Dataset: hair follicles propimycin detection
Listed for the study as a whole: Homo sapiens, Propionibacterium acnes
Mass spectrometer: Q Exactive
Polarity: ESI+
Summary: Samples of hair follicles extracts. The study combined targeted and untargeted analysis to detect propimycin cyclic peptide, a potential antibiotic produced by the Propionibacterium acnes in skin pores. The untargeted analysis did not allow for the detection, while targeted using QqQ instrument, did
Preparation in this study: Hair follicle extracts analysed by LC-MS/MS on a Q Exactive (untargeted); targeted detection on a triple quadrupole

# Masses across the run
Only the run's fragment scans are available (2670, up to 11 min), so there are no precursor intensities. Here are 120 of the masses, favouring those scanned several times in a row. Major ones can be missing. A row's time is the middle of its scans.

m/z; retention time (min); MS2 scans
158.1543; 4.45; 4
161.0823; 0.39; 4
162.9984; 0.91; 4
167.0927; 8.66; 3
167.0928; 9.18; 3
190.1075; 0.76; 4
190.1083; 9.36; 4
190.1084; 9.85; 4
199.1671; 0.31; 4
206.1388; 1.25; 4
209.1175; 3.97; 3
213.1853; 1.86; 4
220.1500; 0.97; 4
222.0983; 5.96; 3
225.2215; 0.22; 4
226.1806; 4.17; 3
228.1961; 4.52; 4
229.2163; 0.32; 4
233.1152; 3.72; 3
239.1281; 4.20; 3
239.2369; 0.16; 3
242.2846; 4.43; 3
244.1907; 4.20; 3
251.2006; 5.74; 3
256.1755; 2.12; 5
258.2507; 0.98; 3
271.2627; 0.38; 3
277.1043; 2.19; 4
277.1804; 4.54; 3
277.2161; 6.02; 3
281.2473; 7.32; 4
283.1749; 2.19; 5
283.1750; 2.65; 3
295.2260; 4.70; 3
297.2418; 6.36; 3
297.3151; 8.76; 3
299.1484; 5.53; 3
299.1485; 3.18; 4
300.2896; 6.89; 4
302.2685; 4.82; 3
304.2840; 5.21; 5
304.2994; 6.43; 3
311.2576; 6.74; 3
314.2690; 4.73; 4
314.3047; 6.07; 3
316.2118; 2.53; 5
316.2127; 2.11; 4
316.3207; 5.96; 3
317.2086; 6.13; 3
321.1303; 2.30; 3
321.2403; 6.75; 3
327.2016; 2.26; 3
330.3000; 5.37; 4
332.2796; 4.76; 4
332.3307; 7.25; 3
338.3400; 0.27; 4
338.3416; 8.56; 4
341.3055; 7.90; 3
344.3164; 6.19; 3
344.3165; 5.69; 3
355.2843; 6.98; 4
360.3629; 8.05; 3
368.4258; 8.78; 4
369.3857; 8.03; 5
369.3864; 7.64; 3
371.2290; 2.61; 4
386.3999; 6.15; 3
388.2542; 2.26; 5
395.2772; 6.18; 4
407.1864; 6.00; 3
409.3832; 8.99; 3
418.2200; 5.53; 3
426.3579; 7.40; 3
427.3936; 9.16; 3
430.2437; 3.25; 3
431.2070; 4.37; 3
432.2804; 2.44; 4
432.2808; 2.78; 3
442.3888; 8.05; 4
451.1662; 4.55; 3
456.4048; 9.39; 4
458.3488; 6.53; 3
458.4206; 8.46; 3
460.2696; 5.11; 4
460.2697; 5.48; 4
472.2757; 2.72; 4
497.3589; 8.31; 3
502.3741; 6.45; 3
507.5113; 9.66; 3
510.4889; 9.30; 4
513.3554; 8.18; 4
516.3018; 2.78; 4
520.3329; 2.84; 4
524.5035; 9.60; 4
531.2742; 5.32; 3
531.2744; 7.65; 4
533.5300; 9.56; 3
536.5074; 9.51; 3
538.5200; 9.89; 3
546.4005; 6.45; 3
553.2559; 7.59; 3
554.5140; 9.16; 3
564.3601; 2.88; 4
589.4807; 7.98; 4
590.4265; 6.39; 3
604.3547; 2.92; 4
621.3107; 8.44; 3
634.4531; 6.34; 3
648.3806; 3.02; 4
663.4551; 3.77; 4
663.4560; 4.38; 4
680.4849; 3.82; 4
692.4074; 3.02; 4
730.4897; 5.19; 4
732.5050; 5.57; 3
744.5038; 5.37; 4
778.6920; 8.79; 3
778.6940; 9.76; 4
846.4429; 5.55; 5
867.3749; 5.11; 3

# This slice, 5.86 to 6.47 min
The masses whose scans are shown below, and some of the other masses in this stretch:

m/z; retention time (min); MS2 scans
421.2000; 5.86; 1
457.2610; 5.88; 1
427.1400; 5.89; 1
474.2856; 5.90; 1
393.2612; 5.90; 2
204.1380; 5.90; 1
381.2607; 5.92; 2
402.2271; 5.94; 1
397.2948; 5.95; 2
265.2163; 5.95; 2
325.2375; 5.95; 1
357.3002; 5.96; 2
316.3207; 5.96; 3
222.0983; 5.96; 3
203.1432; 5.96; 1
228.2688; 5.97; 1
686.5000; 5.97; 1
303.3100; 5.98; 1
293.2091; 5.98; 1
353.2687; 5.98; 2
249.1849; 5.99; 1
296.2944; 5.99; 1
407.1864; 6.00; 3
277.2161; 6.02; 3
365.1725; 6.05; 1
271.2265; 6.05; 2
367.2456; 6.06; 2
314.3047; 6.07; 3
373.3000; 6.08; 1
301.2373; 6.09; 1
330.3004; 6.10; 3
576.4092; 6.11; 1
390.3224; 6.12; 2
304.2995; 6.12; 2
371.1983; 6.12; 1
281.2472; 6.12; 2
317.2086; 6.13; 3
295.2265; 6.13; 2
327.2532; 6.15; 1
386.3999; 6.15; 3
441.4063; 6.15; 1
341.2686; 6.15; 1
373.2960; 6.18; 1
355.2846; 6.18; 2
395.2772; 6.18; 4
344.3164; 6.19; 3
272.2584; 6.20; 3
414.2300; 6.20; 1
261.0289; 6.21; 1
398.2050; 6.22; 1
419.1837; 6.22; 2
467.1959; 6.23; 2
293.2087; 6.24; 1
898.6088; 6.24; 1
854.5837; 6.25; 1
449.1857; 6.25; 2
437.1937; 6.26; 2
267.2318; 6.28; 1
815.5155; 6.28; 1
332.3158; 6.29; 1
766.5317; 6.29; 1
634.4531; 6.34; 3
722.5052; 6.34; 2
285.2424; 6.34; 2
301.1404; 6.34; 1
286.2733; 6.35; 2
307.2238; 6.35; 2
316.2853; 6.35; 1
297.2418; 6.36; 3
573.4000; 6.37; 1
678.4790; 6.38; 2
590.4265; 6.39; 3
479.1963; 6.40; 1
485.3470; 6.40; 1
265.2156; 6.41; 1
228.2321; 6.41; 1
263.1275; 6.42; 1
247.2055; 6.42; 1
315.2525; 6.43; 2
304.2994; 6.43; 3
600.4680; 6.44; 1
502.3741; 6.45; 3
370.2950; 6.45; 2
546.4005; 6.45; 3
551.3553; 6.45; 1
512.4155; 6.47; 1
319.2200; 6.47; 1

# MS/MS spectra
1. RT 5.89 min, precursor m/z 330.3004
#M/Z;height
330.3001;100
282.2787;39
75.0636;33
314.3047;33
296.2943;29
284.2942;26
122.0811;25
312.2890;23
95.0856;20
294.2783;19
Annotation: Mass differences fit H2O to 312.2890, 2 H2O to 294.2783, CH2O2 to 284.2942. Fragments: 312.2890 C19H38NO2+, 284.2942 C18H38NO+, 282.2787 C18H36NO+, 122.0811 C4H12NO3+. Ion formula probably C19H40NO3+.

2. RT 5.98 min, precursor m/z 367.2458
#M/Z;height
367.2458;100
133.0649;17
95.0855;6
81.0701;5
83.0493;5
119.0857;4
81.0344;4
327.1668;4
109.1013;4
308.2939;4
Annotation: Ion formula probably C19H36NaO5+. A better scan would help confirm this.

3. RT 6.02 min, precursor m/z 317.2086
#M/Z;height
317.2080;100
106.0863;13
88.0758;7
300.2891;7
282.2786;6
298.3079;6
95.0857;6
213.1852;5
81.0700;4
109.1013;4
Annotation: Ion formula probably C18H30NaO3+. A better scan would help confirm this.

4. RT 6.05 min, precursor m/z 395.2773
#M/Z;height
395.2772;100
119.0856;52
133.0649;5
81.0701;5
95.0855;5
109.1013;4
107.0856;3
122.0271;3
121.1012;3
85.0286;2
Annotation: Peaks explained: 133.0649 C9H9O+, 119.0856 C9H11+. Ion formula probably C21H40NaO5+.

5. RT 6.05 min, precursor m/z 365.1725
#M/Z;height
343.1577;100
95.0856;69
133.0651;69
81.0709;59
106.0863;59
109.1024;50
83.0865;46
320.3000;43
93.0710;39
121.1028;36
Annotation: Low-mass fragments fit 106.0863 C4H12NO2+, 95.0856 C7H11+. No confident formula. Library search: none.

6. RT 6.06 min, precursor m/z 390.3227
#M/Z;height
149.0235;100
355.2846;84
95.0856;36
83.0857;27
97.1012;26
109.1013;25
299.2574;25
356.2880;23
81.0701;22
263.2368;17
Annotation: Mass differences fit H2O + NH3 to 355.2846. Peaks explained: 355.2846 C21H39O4+, 299.2574 C18H35O3+, 109.1013 C8H13+, 97.1012 C7H13+, 95.0856 C7H11+, 83.0857 C6H11+. Ion C21H44NO5+, likely [M+NH4]+ of C21H40O5; structure open.

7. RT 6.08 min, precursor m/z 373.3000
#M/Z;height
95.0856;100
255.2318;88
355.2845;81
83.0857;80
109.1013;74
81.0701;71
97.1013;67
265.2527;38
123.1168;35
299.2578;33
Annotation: Low-mass fragments fit 109.1013 C8H13+, 97.1013 C7H13+, 95.0856 C7H11+, 83.0857 C6H11+, 81.0701 C6H9+. No confident formula. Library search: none.

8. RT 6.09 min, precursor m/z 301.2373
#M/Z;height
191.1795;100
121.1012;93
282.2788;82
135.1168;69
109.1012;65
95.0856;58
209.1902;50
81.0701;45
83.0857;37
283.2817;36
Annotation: Fragments: 209.1902 C14H25O+, 191.1795 C14H23+, 109.1012 C8H13+, 95.0856 C7H11+, 83.0857 C6H11+, 81.0701 C6H9+. A weak lead: MG 14:1, C17H32O4, [M+H]+.

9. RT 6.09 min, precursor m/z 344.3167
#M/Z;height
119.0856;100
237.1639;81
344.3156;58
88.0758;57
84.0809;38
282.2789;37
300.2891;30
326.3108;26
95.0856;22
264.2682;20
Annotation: Assigned product ions: 119.0856 C9H11+, 88.0758 C4H10NO+, 84.0809 C5H10N+. Ion formula probably C20H42NO3+.

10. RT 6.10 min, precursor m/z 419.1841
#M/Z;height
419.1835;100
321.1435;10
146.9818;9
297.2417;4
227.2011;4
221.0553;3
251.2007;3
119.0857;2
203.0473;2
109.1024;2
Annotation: Ion formula probably C24H28NaO5+. Another ion of the same compound would help confirm this.

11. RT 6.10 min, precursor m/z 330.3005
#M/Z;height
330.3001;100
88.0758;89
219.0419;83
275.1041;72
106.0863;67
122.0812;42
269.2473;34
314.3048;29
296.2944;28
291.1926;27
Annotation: Ion C19H40NO3+, likely [M+H]+ of C19H39NO3; structure open. A better scan would help confirm this.

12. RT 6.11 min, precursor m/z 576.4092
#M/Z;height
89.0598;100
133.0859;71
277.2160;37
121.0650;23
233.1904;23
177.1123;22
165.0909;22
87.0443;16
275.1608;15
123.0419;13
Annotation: Fragment formulas: 277.2160 C18H29O2+, 233.1904 C16H25O+, 177.1123 C8H17O4+, 133.0859 C6H13O3+, 121.0650 C8H9O+, 89.0598 C4H9O2+. Tentatively Anapoe-X-114, CC(C)(C)CC(C)(C)c1ccc(OCCOCCOCCOCCOCCOCCOCCOCCO)cc1 (C30H54O9, [M+NH4]+).
Ranked candidates for C30H54O9 [M+NH4]+:
Anapoe-X-114, CC(C)(C)CC(C)(C)c1ccc(OCCOCCOCCOCCOCCOCCOCCOCCO)cc1, p=0.51
CCCCCCCCc1ccc(OCCOCCOCCOCCOCCOCCOCCOCCO)cc1, p=0.11
none of these, p=0.38

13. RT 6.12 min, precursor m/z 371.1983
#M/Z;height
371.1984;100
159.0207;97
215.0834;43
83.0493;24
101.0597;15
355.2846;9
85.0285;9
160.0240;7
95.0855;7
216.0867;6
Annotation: Assigned ions: 215.0834 C10H16O3P+, 159.0207 C6H8O3P+. Ion C19H32O5P+, likely [M+H]+ of C19H31O5P; structure open.
Ranked candidates for C19H31O5P [M+H]+:
CC(C)(C)c1ccc(OP2OCC(CO)(CO)CO2)c(C(C)(C)C)c1 (in silico), p=0.20
none of these, p=0.80

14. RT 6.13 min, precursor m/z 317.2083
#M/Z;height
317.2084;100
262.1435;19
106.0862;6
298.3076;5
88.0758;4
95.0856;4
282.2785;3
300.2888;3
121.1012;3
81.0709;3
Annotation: Ion formula probably C18H30NaO3+. A better scan would help confirm this.

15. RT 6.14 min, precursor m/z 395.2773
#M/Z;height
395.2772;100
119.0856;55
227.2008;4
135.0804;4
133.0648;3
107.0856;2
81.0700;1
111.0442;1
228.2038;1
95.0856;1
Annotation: Elutes with scan 6, and together they fit one molecule, C21H40O5, as [M+NH4]+ there and [M+Na]+ here. A weak lead: MG 18:1;O, C21H40O5, [M+Na]+. Another ion of the same compound would help confirm this.

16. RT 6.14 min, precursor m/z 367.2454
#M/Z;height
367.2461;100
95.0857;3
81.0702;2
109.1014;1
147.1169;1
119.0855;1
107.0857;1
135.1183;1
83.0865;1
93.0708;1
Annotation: Ion formula probably C19H36NaO5+. Another ion of the same compound would help confirm this.

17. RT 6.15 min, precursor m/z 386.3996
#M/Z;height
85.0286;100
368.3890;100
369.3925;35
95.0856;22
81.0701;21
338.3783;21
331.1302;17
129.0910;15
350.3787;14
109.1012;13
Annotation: Mass differences fit H2O to 368.3890, 2 H2O to 350.3787. Assigned ions: 368.3890 C24H50NO+, 95.0856 C7H11+, 81.0701 C6H9+. Ion C24H52NO2+, likely [M+H]+ of C24H51NO2; structure open.

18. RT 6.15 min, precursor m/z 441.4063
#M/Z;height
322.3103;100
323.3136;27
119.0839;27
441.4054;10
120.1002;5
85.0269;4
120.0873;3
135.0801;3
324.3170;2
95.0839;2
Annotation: Tentative formulas, best first: C26H53N2O3+ 0.12. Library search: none.

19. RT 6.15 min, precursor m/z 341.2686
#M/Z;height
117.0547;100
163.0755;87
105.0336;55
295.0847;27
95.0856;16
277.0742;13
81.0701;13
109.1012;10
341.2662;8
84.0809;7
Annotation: Assigned ions: 163.0755 C10H11O2+, 117.0547 C5H9O3+. Ion C20H37O4+, likely [M+H]+ of C20H36O4; structure open.

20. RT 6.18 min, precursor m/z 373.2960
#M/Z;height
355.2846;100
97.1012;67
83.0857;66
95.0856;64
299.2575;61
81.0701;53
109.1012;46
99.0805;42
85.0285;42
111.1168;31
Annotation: Appears at about the same time as scan 15, and together they fit one molecule, C21H40O5, as [M+Na]+ there and [M+H]+ here. The ion is then C21H41O5+.

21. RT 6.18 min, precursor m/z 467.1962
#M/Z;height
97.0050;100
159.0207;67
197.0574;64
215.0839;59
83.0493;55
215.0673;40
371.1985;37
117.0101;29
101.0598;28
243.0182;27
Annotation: Low-mass fragments fit 83.0493 C5H7O+. No confident formula. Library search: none.

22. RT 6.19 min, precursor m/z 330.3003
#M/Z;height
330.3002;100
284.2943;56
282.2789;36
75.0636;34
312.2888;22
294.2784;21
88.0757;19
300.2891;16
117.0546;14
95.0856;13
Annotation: Mass differences fit H2O to 312.2888, CH2O to 300.2891, 2 H2O to 294.2784, CH2O2 to 284.2943. Ion formula probably C19H40NO3+.

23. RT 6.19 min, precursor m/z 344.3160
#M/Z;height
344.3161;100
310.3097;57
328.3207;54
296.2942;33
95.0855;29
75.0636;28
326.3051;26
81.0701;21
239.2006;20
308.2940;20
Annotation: Mass differences fit H2O to 326.3051, 2 H2O to 308.2940. Assigned ions: 326.3051 C20H40NO2+, 296.2942 C19H38NO+, 95.0855 C7H11+, 81.0701 C6H9+. Ion formula C20H42NO3+; adduct and structure open.

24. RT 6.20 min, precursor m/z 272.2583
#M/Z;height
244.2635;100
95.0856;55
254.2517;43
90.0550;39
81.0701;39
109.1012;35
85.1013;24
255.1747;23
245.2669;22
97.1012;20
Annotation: Mass differences fit CO to 244.2635. Low-mass fragments fit 97.1012 C7H13+, 90.0550 C3H8NO2+, 85.1013 C6H13+. No confident formula. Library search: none.

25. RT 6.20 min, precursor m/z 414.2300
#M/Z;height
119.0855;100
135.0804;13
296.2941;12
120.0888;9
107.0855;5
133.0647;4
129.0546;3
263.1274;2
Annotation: Assigned product ions: 135.0804 C9H11O+, 119.0855 C9H11+, 107.0855 C8H11+. Ion C24H32NO5+, likely [M+NH4]+ of C24H28O5; structure open.

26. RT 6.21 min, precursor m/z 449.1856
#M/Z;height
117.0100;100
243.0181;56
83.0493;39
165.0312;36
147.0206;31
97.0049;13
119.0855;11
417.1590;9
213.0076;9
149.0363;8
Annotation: Ion formula probably C20H35O7P2+.

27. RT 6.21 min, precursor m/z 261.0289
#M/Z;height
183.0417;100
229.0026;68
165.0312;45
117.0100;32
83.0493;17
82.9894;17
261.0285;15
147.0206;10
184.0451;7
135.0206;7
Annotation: Likely calcium adduct ion: CaC8H13O7+.

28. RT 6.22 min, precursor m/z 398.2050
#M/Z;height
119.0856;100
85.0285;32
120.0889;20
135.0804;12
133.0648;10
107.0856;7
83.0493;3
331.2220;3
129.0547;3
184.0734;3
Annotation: Ion formula probably C24H29O5+. The selected precursor is its M+1 isotope peak.

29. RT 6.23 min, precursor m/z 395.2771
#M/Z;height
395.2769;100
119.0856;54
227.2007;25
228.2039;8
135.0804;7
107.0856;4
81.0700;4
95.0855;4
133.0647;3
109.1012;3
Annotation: Appears at about the same time as scan 6, and together they fit one molecule, C21H40O5, as [M+NH4]+ there and [M+Na]+ here. A weak lead: MG 18:1;O, C21H40O5, [M+Na]+. Another ion of the same compound would help confirm this.

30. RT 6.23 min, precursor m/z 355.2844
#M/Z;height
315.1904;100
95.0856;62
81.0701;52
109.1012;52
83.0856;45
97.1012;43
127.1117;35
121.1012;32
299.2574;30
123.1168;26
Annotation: Appears at about the same time as scan 6, and the two masses fit one molecule, C21H40O5, as [M+NH4]+ there and [M+H-H2O]+ here. The ion is then C21H39O4+.

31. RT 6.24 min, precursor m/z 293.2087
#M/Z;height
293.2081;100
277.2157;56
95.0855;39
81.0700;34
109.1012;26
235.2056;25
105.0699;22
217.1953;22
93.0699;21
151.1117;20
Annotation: Low-mass fragments fit 109.1012 C8H13+, 95.0855 C7H11+, 93.0699 C7H9+, 81.0700 C6H9+. No confident formula. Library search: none.

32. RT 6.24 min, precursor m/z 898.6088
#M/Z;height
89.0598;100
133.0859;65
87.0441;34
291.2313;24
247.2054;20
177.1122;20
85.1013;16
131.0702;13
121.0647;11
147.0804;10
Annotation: Assigned ions: 133.0859 C6H13O3+, 89.0598 C4H9O2+, 87.0441 C4H7O2+. [M+NH4]+ of C45H84O16; a weak lead is CCCCCCCCCc1ccc(OCCOCCOCCOCCOCCOCCOCCOCCOCCOCCOCCOCCOCCOCCOCCO)cc1 or something close to it.
Ranked candidates for C45H84O16 [M+NH4]+:
CCCCCCCCCc1ccc(OCCOCCOCCOCCOCCOCCOCCOCCOCCOCCOCCOCCOCCOCCOCCO)cc1, p=0.39
CCC(C)CCC(CC)c1ccc(OCCOCCOCCOCCOCCOCCOCCOCCOCCOCCOCCOCCOCCOCCOCCO)cc1, p=0.04
none of these, p=0.57

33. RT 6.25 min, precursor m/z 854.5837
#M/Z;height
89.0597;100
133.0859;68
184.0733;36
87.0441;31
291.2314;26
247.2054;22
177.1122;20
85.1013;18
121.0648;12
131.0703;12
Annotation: Low-mass fragments fit 89.0597 C4H9O2+, 87.0441 C4H7O2+, 85.1013 C6H13+. No confident formula. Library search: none.

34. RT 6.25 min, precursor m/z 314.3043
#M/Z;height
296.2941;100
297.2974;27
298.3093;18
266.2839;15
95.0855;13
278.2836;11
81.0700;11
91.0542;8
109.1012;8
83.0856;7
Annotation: Fragments: 296.2941 C19H38NO+, 266.2839 C18H36N+, 95.0855 C7H11+. Ion formula probably C19H40NO2+.

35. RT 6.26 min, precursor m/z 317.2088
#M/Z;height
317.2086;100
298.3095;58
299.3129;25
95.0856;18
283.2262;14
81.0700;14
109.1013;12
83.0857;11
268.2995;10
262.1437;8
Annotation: Ion formula probably C18H30NaO3+. A better scan would help confirm this.

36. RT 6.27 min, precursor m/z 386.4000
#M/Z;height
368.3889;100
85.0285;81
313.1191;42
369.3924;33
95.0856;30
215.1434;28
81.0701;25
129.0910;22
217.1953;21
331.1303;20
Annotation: Mass differences fit H2O to 368.3889. Fragment formulas: 368.3889 C24H50NO+, 129.0910 C7H13O2+, 95.0856 C7H11+, 81.0701 C6H9+. Ion C24H52NO2+, likely [M+H]+ of C24H51NO2; structure open.

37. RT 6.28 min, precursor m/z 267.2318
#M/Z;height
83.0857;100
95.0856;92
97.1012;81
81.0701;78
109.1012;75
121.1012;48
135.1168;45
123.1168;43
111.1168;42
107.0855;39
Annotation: Assigned product ions: 97.1012 C7H13+, 95.0856 C7H11+, 83.0857 C6H11+, 81.0701 C6H9+. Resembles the [M+H]+ spectrum of Lactobacillic acid (CCCCCCC1CC1CCCCCCCCCC(=O)O, m/z 297.2788); the precursor differs by -C2H6. So [M+H]+ of C17H30O2. The formula is firmer than the structure.

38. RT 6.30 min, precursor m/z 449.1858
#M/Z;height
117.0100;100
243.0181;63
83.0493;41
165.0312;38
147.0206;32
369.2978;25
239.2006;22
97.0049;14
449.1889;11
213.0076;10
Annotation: Assigned product ions: 243.0181 C6H13O6P2+, 239.2006 C15H27O2+, 165.0312 C5H10O4P+, 147.0206 C5H8O3P+, 97.0049 CH6O3P+, 83.0493 C5H7O+. Ion formula probably C20H35O7P2+.

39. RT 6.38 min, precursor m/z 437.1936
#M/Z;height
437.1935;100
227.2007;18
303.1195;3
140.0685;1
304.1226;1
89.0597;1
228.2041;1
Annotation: Ion formula C24H30NaO6+; adduct and structure open. A better scan would help confirm this.

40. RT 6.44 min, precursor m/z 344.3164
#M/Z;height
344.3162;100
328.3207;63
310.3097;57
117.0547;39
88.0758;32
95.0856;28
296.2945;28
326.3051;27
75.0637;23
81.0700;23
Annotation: Mass differences fit H2O to 326.3051. Fragment formulas: 326.3051 C20H40NO2+, 296.2945 C19H38NO+, 117.0547 C5H9O3+, 95.0856 C7H11+, 88.0758 C4H10NO+, 81.0700 C6H9+. Ion formula C20H42NO3+; adduct and structure open.

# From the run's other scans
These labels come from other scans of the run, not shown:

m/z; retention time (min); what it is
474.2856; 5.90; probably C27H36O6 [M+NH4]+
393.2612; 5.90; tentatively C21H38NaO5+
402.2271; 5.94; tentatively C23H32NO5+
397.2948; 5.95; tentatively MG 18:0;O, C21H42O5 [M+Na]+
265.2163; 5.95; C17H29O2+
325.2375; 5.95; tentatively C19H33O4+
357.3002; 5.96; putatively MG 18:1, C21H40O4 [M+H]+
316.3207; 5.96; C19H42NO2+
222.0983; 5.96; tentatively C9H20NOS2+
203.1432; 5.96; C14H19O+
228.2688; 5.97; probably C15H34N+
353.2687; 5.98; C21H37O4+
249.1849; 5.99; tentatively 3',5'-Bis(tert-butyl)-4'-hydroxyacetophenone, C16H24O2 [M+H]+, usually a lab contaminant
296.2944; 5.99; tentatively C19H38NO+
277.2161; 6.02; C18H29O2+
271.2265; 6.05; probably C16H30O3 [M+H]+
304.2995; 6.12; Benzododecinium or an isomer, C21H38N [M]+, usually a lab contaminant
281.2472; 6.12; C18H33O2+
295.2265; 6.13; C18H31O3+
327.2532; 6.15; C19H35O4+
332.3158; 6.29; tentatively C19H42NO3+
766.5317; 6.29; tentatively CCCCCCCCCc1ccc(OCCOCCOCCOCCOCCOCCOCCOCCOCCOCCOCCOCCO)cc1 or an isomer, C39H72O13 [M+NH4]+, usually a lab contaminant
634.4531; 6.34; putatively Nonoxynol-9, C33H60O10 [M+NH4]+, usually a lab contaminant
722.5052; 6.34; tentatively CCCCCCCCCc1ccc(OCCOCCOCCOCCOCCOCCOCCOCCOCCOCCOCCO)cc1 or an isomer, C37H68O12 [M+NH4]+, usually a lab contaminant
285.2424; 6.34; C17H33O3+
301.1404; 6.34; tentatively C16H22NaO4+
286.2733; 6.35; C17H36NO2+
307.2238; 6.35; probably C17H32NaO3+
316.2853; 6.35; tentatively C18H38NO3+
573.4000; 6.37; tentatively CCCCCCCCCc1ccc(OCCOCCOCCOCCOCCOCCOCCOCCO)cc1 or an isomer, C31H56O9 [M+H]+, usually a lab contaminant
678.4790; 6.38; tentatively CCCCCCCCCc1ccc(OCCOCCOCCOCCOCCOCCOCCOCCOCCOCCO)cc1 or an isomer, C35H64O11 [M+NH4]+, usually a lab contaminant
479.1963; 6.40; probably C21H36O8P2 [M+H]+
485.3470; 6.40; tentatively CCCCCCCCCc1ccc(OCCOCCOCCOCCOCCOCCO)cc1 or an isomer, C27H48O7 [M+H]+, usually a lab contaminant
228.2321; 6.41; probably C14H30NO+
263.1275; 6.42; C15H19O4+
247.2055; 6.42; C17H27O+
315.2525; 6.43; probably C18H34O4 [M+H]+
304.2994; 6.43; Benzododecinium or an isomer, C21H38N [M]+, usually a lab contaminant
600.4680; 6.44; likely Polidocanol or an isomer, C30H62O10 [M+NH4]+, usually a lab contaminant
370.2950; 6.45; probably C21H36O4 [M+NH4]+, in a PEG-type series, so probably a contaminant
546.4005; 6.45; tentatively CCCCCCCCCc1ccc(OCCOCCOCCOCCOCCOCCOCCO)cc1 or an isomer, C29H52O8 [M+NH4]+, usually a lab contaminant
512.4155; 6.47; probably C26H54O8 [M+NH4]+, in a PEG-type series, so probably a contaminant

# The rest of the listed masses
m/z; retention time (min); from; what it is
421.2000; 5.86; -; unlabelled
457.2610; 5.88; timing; probably [M+H]+ of the molecule that gives 474.2856 (C27H36O6)
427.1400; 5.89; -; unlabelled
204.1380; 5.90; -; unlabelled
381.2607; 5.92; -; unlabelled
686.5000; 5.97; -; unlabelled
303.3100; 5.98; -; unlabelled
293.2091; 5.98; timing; probably [M+Na]+ of the molecule that gives 271.2265 (C16H30O3)
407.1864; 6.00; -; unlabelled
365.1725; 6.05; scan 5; unlabelled
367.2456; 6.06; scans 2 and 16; tentatively C19H36NaO5+
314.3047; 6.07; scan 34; tentatively C19H40NO2+
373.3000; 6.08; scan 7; unlabelled
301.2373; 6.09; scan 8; tentatively MG 14:1, C17H32O4 [M+H]+
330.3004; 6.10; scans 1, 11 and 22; probably C19H39NO3 [M+H]+
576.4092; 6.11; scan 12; tentatively Anapoe-X-114, C30H54O9 [M+NH4]+, usually a lab contaminant
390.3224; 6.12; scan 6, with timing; probably [M+NH4]+ of the molecule that gives 395.2772 (tentatively MG 18:1;O)
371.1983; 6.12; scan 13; probably C19H31O5P [M+H]+
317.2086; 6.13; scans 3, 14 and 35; tentatively C18H30NaO3+
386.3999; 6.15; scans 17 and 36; probably C24H51NO2 [M+H]+
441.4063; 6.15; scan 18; unlabelled
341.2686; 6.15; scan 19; probably C20H36O4 [M+H]+
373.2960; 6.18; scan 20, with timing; probably [M+H]+ of the molecule that gives 395.2772 (tentatively MG 18:1;O)
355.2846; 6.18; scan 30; C21H39O4+
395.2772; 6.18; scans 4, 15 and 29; tentatively MG 18:1;O, C21H40O5 [M+Na]+
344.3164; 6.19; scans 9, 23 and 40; tentatively C20H42NO3+
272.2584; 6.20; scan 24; unlabelled
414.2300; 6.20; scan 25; probably C24H28O5 [M+NH4]+
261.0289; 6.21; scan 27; probably a calcium adduct ion
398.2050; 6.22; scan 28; perhaps an isotope peak of C24H29O5+
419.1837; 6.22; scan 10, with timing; probably [M+Na]+ of the molecule that gives 414.2300 (C24H28O5)
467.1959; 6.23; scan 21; unlabelled
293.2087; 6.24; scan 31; unlabelled
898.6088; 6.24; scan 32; tentatively CCCCCCCCCc1ccc(OCCOCCOCCOCCOCCOCCOCCOCCOCCOCCOCCOCCOCCOCCOCCO)cc1 or an isomer, C45H84O16 [M+NH4]+, usually a lab contaminant
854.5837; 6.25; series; likely an ethoxylated polymer, one of a series 44.026 Da apart in neutral mass
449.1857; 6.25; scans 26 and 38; tentatively C20H35O7P2+
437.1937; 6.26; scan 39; probably C24H30NaO6+
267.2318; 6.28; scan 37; probably C17H30O2 [M+H]+
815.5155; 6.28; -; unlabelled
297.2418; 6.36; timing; probably [M+H-H2O]+ of the molecule that gives 315.2525 (C18H34O4)
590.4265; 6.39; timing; probably [M+NH4]+ of the molecule that gives 573.4000 (tentatively CCCCCCCCCc1ccc(OCCOCCOCCOCCOCCOCCOCCOCCO)cc1 or an isomer), usually a lab contaminant
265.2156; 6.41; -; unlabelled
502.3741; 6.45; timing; probably [M+NH4]+ of the molecule that gives 485.3470 (tentatively CCCCCCCCCc1ccc(OCCOCCOCCOCCOCCOCCO)cc1 or an isomer), usually a lab contaminant
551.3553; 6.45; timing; probably [M+Na]+ of the molecule that gives 546.4005 (tentatively CCCCCCCCCc1ccc(OCCOCCOCCOCCOCCOCCOCCO)cc1 or an isomer), usually a lab contaminant
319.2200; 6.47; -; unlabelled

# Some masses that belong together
- At 5.90 min, 2 masses probably come from one molecule, C27H36O6: 474.2856 [M+NH4]+ and 457.2610 [M+H]+.
- At 6.05 min, 2 masses probably come from one molecule, C16H30O3: 271.2265 [M+H]+ and 293.2091 [M+Na]+.
- At 6.18 min, 3 masses probably come from one molecule, tentatively MG 18:1;O (C21H40O5): 395.2772 [M+Na]+, 373.2960 [M+H]+ and 390.3224 [M+NH4]+.
- At 6.20 min, 2 masses probably come from one molecule, C24H28O5: 414.2300 [M+NH4]+ and 419.1837 [M+Na]+.
- At 6.37 min, 2 masses probably come from one molecule, tentatively CCCCCCCCCc1ccc(OCCOCCOCCOCCOCCOCCOCCOCCO)cc1 or an isomer (C31H56O9), usually a lab contaminant: 573.4000 [M+H]+ and 590.4265 [M+NH4]+.
- At 6.40 min, 2 masses probably come from one molecule, tentatively CCCCCCCCCc1ccc(OCCOCCOCCOCCOCCOCCO)cc1 or an isomer (C27H48O7), usually a lab contaminant: 485.3470 [M+H]+ and 502.3741 [M+NH4]+.
- At 6.43 min, 2 masses probably come from one molecule, C18H34O4: 315.2525 [M+H]+ and 297.2418 [M+H-H2O]+.
- At 6.45 min, 2 masses probably come from one molecule, tentatively CCCCCCCCCc1ccc(OCCOCCOCCOCCOCCOCCOCCO)cc1 or an isomer (C29H52O8), usually a lab contaminant: 546.4005 [M+NH4]+ and 551.3553 [M+Na]+.